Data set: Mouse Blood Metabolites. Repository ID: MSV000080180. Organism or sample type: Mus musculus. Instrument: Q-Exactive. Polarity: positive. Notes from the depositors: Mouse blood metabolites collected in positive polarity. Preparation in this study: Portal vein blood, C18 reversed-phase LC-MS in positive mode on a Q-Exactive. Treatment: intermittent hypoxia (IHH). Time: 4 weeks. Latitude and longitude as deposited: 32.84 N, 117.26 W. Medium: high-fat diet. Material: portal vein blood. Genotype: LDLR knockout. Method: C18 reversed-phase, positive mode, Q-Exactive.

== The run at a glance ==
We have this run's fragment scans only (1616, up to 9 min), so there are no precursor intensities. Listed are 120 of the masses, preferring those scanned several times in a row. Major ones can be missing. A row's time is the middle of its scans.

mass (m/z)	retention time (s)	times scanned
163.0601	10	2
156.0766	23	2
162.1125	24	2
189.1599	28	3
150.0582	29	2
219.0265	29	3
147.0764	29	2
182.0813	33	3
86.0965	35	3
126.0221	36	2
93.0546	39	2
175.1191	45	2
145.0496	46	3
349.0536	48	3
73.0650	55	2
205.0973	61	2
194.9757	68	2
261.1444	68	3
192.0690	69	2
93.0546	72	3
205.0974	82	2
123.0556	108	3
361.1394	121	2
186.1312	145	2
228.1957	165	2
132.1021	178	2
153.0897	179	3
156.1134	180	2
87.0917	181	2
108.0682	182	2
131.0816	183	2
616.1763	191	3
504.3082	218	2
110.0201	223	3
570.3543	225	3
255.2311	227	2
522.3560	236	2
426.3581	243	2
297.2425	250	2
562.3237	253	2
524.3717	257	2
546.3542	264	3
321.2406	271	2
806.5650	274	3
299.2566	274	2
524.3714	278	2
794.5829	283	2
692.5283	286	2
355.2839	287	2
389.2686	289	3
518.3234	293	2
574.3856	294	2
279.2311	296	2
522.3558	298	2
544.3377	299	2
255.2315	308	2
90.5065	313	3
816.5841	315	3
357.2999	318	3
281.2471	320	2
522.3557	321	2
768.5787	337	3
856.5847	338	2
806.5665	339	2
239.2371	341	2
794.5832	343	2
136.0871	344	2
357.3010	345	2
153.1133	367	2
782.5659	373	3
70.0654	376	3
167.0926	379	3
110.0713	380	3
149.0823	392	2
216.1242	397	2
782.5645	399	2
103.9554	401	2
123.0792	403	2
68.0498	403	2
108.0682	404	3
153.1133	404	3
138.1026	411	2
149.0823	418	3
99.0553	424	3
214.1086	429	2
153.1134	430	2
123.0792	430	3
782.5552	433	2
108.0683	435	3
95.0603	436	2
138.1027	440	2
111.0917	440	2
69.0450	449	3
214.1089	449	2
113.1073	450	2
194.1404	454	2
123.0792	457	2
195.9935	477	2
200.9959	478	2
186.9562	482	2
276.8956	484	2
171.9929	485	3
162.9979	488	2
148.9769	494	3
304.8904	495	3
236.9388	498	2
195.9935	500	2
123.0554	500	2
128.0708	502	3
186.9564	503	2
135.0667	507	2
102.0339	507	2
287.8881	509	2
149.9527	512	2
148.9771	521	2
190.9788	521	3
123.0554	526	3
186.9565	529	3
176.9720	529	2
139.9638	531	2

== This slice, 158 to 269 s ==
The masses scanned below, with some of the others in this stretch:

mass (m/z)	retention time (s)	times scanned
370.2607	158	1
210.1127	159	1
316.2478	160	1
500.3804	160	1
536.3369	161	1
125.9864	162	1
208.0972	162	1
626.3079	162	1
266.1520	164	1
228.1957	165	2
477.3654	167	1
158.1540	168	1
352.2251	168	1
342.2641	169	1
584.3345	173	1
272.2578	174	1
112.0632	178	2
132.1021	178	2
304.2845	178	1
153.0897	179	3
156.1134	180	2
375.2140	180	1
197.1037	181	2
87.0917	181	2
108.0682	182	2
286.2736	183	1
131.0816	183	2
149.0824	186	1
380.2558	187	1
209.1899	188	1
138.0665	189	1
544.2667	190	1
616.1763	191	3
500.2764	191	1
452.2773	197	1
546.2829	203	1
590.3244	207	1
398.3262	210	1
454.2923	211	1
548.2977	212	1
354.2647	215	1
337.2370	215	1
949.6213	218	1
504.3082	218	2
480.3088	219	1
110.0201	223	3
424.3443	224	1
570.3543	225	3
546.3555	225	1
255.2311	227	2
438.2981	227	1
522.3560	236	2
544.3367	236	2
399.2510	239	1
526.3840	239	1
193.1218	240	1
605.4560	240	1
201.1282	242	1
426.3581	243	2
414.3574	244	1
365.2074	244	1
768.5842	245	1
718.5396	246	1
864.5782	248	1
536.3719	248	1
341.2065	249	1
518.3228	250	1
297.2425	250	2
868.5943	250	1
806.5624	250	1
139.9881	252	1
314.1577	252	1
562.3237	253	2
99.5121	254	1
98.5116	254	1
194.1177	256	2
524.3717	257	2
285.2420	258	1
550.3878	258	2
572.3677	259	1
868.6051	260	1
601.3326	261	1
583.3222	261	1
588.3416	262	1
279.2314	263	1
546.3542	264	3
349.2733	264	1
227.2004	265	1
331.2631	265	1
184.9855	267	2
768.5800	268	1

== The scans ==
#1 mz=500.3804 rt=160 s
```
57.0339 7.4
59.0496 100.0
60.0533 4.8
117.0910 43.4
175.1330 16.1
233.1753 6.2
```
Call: [M+NH4]+ of C24H50O9, probably PPG (8), CC(O)COC(C)COC(C)COC(C)COC(C)COC(C)COC(C)COC(C)CO. Class: Organooxygen compounds.
Assigned peaks: 57.0339 C3H5O+; 59.0496 C3H7O+; 117.0910 C6H13O2+; 175.1330 C9H19O3+; 233.1753 C12H25O4+
Chance of each structure for C24H50O9 [M+NH4]+: PPG (8), CC(O)COC(C)COC(C)COC(C)COC(C)COC(C)COC(C)COC(C)CO: 0.72; CC(O)COC(C)COC(C)COC(C)COCC(C)OCC(C)OCC(C)OCC(C)O: 0.06; other: 0.22

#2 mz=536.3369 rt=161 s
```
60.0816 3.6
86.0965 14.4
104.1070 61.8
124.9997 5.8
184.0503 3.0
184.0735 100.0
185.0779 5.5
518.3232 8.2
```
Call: A weak lead: LPC 18:2;O, C26H50NO8P, [M+H]+.
Assigned peaks: 86.0965 C5H12N+; 104.1070 C5H14NO+; 124.9997 C2H6O4P+; 184.0735 C5H15NO4P+; 518.3232 C26H49NO7P+

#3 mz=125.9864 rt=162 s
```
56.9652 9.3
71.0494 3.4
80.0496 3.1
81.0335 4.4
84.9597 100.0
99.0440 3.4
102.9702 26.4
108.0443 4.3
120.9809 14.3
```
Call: Probably not a sample metabolite as such: calcium adduct ion, CaC3H4NO2+.

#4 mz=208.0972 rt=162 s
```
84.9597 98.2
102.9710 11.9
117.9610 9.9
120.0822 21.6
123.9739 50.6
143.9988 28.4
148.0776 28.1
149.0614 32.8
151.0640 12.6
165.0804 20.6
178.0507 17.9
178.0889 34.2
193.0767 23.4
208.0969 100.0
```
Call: Best ion formula, uncertain: C11H14NO3+. Some main peaks are unassigned, so the spectrum may be mixed.

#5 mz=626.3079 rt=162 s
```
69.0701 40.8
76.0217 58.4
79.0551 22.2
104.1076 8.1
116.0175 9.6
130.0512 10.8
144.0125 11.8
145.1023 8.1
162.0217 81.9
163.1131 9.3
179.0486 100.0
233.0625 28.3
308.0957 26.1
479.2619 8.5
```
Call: Low-mass fragments fit 145.1023 C11H13+, 104.1076 C5H14NO+, 79.0551 C6H7+, 69.0701 C5H9+. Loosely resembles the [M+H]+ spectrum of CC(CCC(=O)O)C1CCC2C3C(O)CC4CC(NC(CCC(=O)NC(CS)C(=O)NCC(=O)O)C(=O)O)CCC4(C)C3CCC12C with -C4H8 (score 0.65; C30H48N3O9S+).

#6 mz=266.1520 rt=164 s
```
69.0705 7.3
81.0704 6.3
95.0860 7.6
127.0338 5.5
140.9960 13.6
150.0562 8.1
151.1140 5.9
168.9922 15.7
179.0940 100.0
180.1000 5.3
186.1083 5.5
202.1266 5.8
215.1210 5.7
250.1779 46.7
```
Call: Low-mass fragments fit 95.0860 C7H11+, 81.0704 C6H9+, 69.0705 C5H9+.

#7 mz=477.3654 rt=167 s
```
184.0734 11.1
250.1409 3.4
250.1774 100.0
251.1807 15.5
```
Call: [2M+Na]+ of C13H25NO2; a weak lead is 13-aminotridec-8-enoic acid, NCCCCC=CCCCCCCC(=O)O or something close to it. Class: Fatty Acyls. This ion alone may not settle the call.
Assigned peaks: 250.1774 C13H25NNaO2+

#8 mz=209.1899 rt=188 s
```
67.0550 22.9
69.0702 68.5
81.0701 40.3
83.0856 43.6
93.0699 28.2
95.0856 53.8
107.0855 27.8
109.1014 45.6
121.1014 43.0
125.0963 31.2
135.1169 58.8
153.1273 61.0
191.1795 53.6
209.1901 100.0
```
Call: Formula only (level 4): ion C14H25O+; adduct uncertain.
Assigned peaks: 67.0550 C5H7+; 69.0702 C5H9+; 81.0701 C6H9+; 83.0856 C6H11+; 93.0699 C7H9+; 95.0856 C7H11+; 107.0855 C8H11+; 109.1014 C8H13+; 121.1014 C9H13+; 125.0963 C8H13O+; 135.1169 C10H15+; 153.1273 C10H17O+; 191.1795 C14H23+; 209.1901 C14H25O+ precursor

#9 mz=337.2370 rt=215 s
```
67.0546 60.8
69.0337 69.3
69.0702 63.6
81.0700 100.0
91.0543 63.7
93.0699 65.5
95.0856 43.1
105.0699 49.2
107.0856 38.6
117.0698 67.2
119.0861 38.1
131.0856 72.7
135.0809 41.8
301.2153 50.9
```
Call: Composition C20H33O4+; not identified further.
Assigned peaks: 67.0546 C5H7+; 69.0337 C4H5O+; 69.0702 C5H9+; 81.0700 C6H9+; 91.0543 C7H7+; 93.0699 C7H9+; 95.0856 C7H11+; 105.0699 C8H9+; 107.0856 C8H11+; 117.0698 C9H9+; 119.0861 C9H11+; 131.0856 C10H11+; 135.0809 C9H11O+; 301.2153 C20H29O2+

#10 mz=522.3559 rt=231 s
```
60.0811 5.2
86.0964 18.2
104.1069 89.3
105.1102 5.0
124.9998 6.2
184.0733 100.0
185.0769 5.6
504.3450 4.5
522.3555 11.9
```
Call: Lipid: LPC 18:1 (C26H52NO7P, [M+H]+).
Assigned peaks: 60.0811 C3H10N+; 86.0964 C5H12N+; 104.1069 C5H14NO+; 124.9998 C2H6O4P+; 184.0733 C5H15NO4P+; 504.3450 C26H51NO6P+; 522.3555 C26H53NO7P+ precursor

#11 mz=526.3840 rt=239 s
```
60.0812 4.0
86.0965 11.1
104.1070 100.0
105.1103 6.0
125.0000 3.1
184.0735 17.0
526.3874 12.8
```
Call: Composition C26H57NO7P+; not identified further. Class: Glycerophospholipids.
Assigned peaks: 60.0812 C3H10N+; 86.0965 C5H12N+; 104.1070 C5H14NO+; 184.0735 C5H15NO4P+; 526.3874 C26H57NO7P+ precursor

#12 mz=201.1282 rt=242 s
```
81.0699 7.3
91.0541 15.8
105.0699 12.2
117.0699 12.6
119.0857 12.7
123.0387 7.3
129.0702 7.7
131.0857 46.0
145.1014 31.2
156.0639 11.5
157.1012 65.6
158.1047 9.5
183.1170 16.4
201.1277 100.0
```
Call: Composition C14H17O+; not identified further.
Assigned peaks: 81.0699 C6H9+; 91.0541 C7H7+; 105.0699 C8H9+; 117.0699 C9H9+; 119.0857 C9H11+; 129.0702 C10H9+; 131.0857 C10H11+; 145.1014 C11H13+; 157.1012 C12H13+; 183.1170 C14H15+; 201.1277 C14H17O+ precursor

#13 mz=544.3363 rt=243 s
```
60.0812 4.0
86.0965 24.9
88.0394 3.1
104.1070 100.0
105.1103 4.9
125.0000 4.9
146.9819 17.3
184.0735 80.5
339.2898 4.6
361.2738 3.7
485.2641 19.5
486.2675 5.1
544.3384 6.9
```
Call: Appears at about the same time as scan 10, and the two masses fit one molecule, C26H52NO7P, as [M+H]+ there and [M+Na]+ here. Going by this scan only: A weak lead: LPC 20:4, C28H50NO7P, [M+H]+.
Assigned peaks: 60.0812 C3H10N+; 86.0965 C5H12N+; 104.1070 C5H14NO+; 125.0000 C2H6O4P+; 184.0735 C5H15NO4P+; 339.2898 C21H39O3+; 485.2641 C25H42O7P+; 544.3384 C28H51NO7P+ precursor

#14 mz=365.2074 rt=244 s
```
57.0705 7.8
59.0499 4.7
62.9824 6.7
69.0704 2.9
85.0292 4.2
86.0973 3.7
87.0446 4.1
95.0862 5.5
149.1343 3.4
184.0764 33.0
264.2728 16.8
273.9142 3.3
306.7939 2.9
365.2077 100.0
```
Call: Low-mass fragments fit 95.0862 C7H11+, 87.0446 C4H7O2+, 86.0973 C5H12N+, 85.0292 C4H5O2+, 69.0704 C5H9+, 59.0499 C3H7O+, 57.0705 C4H9+.

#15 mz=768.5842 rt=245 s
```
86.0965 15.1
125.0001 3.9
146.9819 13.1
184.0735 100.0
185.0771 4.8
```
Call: Composition C44H83NO7P+; not identified further. Class: Glycerophospholipids.
Assigned peaks: 86.0965 C5H12N+; 184.0735 C5H15NO4P+

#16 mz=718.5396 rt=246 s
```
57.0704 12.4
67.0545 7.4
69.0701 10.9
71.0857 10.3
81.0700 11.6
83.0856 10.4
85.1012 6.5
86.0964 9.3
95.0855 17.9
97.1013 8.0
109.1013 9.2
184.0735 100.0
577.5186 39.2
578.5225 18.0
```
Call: Composition C39H77NO8P+; not identified further. Class: Glycerophospholipids. This scan alone may not settle the call.
Assigned peaks: 57.0704 C4H9+; 67.0545 C5H7+; 69.0701 C5H9+; 71.0857 C5H11+; 81.0700 C6H9+; 83.0856 C6H11+; 85.1012 C6H13+; 86.0964 C5H12N+; 95.0855 C7H11+; 97.1013 C7H13+; 109.1013 C8H13+; 184.0735 C5H15NO4P+; 577.5186 C37H69O4+

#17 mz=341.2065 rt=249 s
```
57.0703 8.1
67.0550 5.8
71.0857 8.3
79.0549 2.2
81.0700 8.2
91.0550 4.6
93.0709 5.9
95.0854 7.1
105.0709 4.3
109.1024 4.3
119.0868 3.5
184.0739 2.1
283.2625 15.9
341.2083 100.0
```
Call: Best ion formula, uncertain: C20H30NaO3+. This scan alone may not settle the call.
Assigned peaks: 57.0703 C4H9+; 67.0550 C5H7+; 71.0857 C5H11+; 79.0549 C6H7+; 81.0700 C6H9+; 91.0550 C7H7+; 93.0709 C7H9+; 95.0854 C7H11+; 105.0709 C8H9+; 109.1024 C8H13+; 119.0868 C9H11+; 341.2083 C20H30NaO3+ precursor

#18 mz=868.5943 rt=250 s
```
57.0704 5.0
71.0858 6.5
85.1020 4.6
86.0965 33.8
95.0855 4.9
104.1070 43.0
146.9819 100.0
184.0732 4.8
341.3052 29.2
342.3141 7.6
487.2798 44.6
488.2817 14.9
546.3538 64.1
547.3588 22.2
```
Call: Low-mass fragments fit 104.1070 C5H14NO+, 86.0965 C5H12N+, 71.0858 C5H11+. Commonly read as 104.1070 (choline), though other structures fit.

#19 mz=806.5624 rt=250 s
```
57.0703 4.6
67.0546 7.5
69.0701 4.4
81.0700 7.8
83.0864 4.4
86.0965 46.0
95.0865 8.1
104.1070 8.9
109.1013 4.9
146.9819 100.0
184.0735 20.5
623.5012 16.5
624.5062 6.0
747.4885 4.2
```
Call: Likely formula C44H82NO8P ([M+Na]+, ion C44H82NNaO8P+). Class: Glycerophospholipids.
Assigned peaks: 57.0703 C4H9+; 67.0546 C5H7+; 69.0701 C5H9+; 81.0700 C6H9+; 83.0864 C6H11+; 86.0965 C5H12N+; 95.0865 C7H11+; 104.1070 C5H14NO+; 109.1013 C8H13+; 146.9819 C2H5NaO4P+; 747.4885 C41H73NaO8P+

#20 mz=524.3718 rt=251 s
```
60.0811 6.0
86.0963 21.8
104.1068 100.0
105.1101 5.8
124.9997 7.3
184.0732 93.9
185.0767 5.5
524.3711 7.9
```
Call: Level 3: LPC 18:0 | C26H54NO7P | [M+H]+.
Assigned peaks: 60.0811 C3H10N+; 86.0963 C5H12N+; 104.1068 C5H14NO+; 124.9997 C2H6O4P+; 184.0732 C5H15NO4P+; 524.3711 C26H55NO7P+ precursor

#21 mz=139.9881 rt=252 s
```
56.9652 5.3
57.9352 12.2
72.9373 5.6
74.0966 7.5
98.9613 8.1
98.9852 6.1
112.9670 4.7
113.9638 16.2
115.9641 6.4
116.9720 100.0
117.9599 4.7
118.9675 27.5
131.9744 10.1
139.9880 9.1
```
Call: Likely inorganic or metal-containing ion.

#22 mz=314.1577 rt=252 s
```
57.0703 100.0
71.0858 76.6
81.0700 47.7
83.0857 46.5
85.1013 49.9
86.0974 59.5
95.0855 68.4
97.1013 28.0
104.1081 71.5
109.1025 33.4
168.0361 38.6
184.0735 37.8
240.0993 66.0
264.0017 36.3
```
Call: Low-mass fragments fit 104.1081 C5H14NO+, 97.1013 C7H13+, 95.0855 C7H11+, 86.0974 C5H12N+, 85.1013 C6H13+, 83.0857 C6H11+, 81.0700 C6H9+, 71.0858 C5H11+, 57.0703 C4H9+. Commonly read as 104.1081 (choline), though other structures fit. Formula candidates: C15H24NO6+ 0.21.

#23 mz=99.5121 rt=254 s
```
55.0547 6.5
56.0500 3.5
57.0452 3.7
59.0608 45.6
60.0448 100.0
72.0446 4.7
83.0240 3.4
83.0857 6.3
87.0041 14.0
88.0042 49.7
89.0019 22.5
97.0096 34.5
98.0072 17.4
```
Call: Unassigned.

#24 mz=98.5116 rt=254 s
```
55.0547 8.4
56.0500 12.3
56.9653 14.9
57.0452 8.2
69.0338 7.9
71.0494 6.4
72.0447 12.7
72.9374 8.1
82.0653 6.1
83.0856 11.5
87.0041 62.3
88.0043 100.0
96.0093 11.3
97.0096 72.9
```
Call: No annotation.

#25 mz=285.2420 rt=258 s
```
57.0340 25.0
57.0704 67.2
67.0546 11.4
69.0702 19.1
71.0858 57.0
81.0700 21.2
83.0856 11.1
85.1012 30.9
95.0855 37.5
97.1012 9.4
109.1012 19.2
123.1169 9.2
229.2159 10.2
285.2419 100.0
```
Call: Best ion formula, uncertain: C17H33O3+.
Assigned peaks: 57.0340 C3H5O+; 57.0704 C4H9+; 67.0546 C5H7+; 69.0702 C5H9+; 71.0858 C5H11+; 81.0700 C6H9+; 83.0856 C6H11+; 85.1012 C6H13+; 95.0855 C7H11+; 97.1012 C7H13+; 109.1012 C8H13+; 123.1169 C9H15+; 229.2159 C14H29O2+; 285.2419 C17H33O3+ precursor

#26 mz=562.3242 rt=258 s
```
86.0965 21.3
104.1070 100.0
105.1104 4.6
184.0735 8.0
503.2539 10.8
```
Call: Elutes with scan 20, and together they fit one molecule, C26H54NO7P, as [M+H]+ there and [M+K]+ here. A weak lead: LPC 18:0, C26H54NO7P, [M+K]+.
Assigned peaks: 86.0965 C5H12N+; 104.1070 C5H14NO+; 503.2539 C23H45KO7P+

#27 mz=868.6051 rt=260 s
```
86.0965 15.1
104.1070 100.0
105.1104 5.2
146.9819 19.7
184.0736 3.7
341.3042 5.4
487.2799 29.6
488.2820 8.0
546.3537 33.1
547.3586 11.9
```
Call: Low-mass fragments fit 104.1070 C5H14NO+, 86.0965 C5H12N+. Commonly read as 104.1070 (choline), though other structures fit.

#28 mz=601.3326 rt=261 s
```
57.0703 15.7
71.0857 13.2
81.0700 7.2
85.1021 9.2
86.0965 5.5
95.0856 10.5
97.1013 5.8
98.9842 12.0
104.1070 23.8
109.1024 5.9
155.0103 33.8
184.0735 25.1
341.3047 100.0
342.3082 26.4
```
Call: Probably LPI 18:0, C27H53O12P, as [M+H]+.
Assigned peaks: 57.0703 C4H9+; 71.0857 C5H11+; 81.0700 C6H9+; 85.1021 C6H13+; 95.0856 C7H11+; 97.1013 C7H13+; 98.9842 H4O4P+; 109.1024 C8H13+; 155.0103 C3H8O5P+; 341.3047 C21H41O3+

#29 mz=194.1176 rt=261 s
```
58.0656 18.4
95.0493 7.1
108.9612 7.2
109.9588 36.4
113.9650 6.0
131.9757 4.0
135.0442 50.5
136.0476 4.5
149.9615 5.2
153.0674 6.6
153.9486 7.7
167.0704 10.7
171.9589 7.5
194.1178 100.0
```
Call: Composition C11H16NO2+; not identified further.

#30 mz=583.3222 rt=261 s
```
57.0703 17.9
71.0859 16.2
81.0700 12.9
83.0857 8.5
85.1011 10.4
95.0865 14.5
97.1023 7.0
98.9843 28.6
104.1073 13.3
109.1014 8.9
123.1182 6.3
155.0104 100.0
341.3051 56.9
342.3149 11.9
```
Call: Elutes with scan 28, and together they fit one molecule, C27H53O12P, as [M+H]+ there and [M+H-H2O]+ here. Probably LPI 18:0, C27H53O12P, as [M+H-H2O]+.
Assigned peaks: 57.0703 C4H9+; 71.0859 C5H11+; 81.0700 C6H9+; 83.0857 C6H11+; 85.1011 C6H13+; 95.0865 C7H11+; 97.1023 C7H13+; 98.9843 H4O4P+; 109.1014 C8H13+; 155.0104 C3H8O5P+; 341.3051 C21H41O3+

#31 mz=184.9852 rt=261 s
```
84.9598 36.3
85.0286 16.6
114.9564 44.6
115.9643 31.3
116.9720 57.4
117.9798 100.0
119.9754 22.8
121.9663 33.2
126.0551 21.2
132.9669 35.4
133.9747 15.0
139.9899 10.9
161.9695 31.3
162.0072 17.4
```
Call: Likely inorganic or metal-containing ion.

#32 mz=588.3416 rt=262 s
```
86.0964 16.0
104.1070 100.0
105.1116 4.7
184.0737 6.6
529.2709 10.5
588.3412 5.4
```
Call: Probably LPC 20:1, C28H56NO7P, as [M+K]+. This ion alone may not settle the call.
Assigned peaks: 86.0964 C5H12N+; 104.1070 C5H14NO+; 529.2709 C25H47KO7P+; 588.3412 C28H56KNO7P+ precursor

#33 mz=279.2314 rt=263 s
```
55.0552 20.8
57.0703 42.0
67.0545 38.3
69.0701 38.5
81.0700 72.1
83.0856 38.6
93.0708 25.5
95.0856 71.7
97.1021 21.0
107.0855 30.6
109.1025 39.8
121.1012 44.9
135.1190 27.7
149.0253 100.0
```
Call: Composition C18H31O2+; not identified further. Class: Fatty Acyls.
Assigned peaks: 55.0552 C4H7+; 57.0703 C4H9+; 67.0545 C5H7+; 69.0701 C5H9+; 81.0700 C6H9+; 83.0856 C6H11+; 93.0708 C7H9+; 95.0856 C7H11+; 97.1021 C7H13+; 107.0855 C8H11+; 121.1012 C9H13+

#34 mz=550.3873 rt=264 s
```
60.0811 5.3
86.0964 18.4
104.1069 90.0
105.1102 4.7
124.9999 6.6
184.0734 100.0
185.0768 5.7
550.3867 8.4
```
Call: Elutes with scan 32, and the two masses fit one molecule, C28H56NO7P, as [M+K]+ there and [M+H]+ here. lysophosphatidylcholine; LPC 20:1; C28H56NO7P; [M+H]+.
Assigned peaks: 60.0811 C3H10N+; 86.0964 C5H12N+; 104.1069 C5H14NO+; 124.9999 C2H6O4P+; 184.0734 C5H15NO4P+; 550.3867 C28H57NO7P+ precursor

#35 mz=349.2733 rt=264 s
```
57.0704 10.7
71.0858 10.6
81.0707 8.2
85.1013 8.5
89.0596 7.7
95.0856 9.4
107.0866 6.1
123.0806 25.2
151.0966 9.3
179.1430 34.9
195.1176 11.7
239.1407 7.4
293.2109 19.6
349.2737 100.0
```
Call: Best ion formula, uncertain: C22H37O3+. This scan alone may not settle the call.
Assigned peaks: 57.0704 C4H9+; 71.0858 C5H11+; 81.0707 C6H9+; 85.1013 C6H13+; 95.0856 C7H11+; 107.0866 C8H11+; 123.0806 C8H11O+; 179.1430 C12H19O+; 293.2109 C18H29O3+; 349.2737 C22H37O3+ precursor
Chance of each structure for C22H36O3 [M+H]+: CC(=O)OCC1CCC(C)(CCC=C(C)C)OCC1=CCC=C(C)C: 0.10; pacificin K, CC(=O)OC1C=C(C)CCC(C)(CCC=C(C)C)C2CC2C(C)(O)C1: 0.09; CCOC(=O)C=C(C)C=CC1C(C)(O)CCC2C(C)(C)CCCC21C: 0.05; other: 0.76

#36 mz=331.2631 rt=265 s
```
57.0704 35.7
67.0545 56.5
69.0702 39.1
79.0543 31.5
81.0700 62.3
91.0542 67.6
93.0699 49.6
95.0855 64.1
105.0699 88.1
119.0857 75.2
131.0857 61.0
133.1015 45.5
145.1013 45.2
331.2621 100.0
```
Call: Likely formula C22H34O2 ([M+H]+, ion C22H35O2+). Class: Fatty Acyls.
Assigned peaks: 57.0704 C4H9+; 67.0545 C5H7+; 69.0702 C5H9+; 79.0543 C6H7+; 81.0700 C6H9+; 91.0542 C7H7+; 93.0699 C7H9+; 95.0855 C7H11+; 105.0699 C8H9+; 119.0857 C9H11+; 131.0857 C10H11+; 133.1015 C10H13+; 145.1013 C11H13+; 331.2621 C22H35O2+ precursor

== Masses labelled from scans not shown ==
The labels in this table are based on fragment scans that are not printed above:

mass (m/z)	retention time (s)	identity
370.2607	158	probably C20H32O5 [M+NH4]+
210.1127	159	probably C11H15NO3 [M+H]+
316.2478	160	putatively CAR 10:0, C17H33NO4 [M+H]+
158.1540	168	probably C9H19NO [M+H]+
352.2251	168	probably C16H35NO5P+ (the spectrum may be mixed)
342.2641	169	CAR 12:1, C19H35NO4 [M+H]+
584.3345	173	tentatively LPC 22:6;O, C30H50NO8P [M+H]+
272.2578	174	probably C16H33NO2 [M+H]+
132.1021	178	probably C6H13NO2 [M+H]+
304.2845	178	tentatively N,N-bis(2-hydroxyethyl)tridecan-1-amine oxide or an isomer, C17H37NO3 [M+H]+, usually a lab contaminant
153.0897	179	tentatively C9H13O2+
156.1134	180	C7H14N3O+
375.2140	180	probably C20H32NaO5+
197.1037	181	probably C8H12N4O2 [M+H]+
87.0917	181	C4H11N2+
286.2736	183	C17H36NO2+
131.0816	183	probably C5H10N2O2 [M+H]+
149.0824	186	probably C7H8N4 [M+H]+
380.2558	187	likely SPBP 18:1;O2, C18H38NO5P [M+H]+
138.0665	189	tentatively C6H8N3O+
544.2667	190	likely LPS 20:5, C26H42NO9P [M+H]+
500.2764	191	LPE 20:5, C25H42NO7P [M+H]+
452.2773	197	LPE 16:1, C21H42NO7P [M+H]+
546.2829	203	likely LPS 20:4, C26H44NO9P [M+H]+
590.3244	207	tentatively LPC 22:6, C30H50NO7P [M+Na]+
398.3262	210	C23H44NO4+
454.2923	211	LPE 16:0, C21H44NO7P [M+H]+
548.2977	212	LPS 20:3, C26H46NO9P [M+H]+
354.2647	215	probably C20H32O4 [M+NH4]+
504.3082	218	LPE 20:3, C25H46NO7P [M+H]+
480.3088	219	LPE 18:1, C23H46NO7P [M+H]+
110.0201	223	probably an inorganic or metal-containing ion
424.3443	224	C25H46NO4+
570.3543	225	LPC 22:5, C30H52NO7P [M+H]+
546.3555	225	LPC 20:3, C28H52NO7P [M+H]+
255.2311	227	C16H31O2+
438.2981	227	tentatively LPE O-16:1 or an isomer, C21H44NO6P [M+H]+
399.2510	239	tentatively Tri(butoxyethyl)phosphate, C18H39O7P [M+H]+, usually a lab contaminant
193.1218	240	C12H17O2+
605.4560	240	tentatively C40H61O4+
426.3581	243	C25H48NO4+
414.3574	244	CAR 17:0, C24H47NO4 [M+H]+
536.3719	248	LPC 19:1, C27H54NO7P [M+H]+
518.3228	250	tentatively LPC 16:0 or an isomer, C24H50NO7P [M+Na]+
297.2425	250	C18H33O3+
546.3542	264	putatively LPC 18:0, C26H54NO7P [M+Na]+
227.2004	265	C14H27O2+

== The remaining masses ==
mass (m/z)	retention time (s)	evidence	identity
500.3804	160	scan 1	likely PPG (8), C24H50O9 [M+NH4]+, usually a lab contaminant
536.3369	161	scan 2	tentatively LPC 18:2;O, C26H50NO8P [M+H]+
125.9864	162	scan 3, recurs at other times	probably a calcium adduct ion (perhaps background, or a peak's tail)
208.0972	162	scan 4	tentatively C11H14NO3+ (the spectrum may be mixed)
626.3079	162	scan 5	unknown
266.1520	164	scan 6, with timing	probably [M+K]+ of the molecule that gives 477.3654 (tentatively 13-aminotridec-8-enoic acid or an isomer)
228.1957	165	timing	probably [M+H]+ of the molecule that gives 477.3654 (tentatively 13-aminotridec-8-enoic acid or an isomer)
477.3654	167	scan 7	tentatively 13-aminotridec-8-enoic acid or an isomer, C13H25NO2 [2M+Na]+
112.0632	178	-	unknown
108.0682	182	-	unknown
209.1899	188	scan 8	C14H25O+
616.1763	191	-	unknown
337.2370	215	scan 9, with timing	probably [M+H]+ of the molecule that gives 354.2647 (C20H32O4)
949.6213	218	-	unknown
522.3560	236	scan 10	LPC 18:1, C26H52NO7P [M+H]+
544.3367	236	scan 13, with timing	tentatively LPC 20:4, C28H50NO7P [M+H]+, though it may just be [M+Na]+ of the molecule that gives 522.3560 (LPC 18:1)
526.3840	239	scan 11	C26H57NO7P+
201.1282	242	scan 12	C14H17O+
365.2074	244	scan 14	unknown
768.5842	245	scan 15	C44H83NO7P+
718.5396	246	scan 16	probably C39H77NO8P+
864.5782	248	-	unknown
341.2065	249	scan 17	tentatively C20H30NaO3+
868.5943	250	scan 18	unknown
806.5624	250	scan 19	probably C44H82NO8P [M+Na]+
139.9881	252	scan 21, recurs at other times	probably an inorganic or metal-containing ion (perhaps background, or a peak's tail)
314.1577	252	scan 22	unknown
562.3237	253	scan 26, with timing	probably [M+K]+ of the molecule that gives 524.3717 (LPC 18:0)
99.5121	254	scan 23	unknown
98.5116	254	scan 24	unknown
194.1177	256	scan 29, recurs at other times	probably C11H16NO2+ (perhaps background, or a peak's tail)
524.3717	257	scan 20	LPC 18:0, C26H54NO7P [M+H]+
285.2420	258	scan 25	tentatively C17H33O3+
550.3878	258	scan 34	LPC 20:1, C28H56NO7P [M+H]+
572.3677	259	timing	probably [M+Na]+ of the molecule that gives 550.3878 (LPC 20:1)
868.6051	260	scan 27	unknown
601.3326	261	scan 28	likely LPI 18:0, C27H53O12P [M+H]+
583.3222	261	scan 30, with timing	probably [M+H-H2O]+ of the molecule that gives 601.3326 (likely LPI 18:0)
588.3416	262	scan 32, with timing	probably [M+K]+ of the molecule that gives 550.3878 (LPC 20:1)
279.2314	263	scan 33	C18H31O2+
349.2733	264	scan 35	tentatively C22H37O3+
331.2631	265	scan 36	probably C22H34O2 [M+H]+
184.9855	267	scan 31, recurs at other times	probably an inorganic or metal-containing ion (perhaps background, or a peak's tail)
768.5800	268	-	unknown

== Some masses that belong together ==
- At 167 s, 3 masses probably come from one molecule, tentatively 13-aminotridec-8-enoic acid or an isomer (C13H25NO2): 477.3654 [2M+Na]+, 228.1957 [M+H]+ and 266.1520 [M+K]+.
- At 215 s, 2 masses probably come from one molecule, C20H32O4: 354.2647 [M+NH4]+ and 337.2370 [M+H]+.
- At 257 s, 2 masses probably come from one molecule, LPC 18:0 (C26H54NO7P): 524.3717 [M+H]+ and 562.3237 [M+K]+.
- At 258 s, 3 masses probably come from one molecule, LPC 20:1 (C28H56NO7P): 550.3878 [M+H]+, 572.3677 [M+Na]+ and 588.3416 [M+K]+.
- At 261 s, 2 masses probably come from one molecule, likely LPI 18:0 (C27H53O12P): 601.3326 [M+H]+ and 583.3222 [M+H-H2O]+.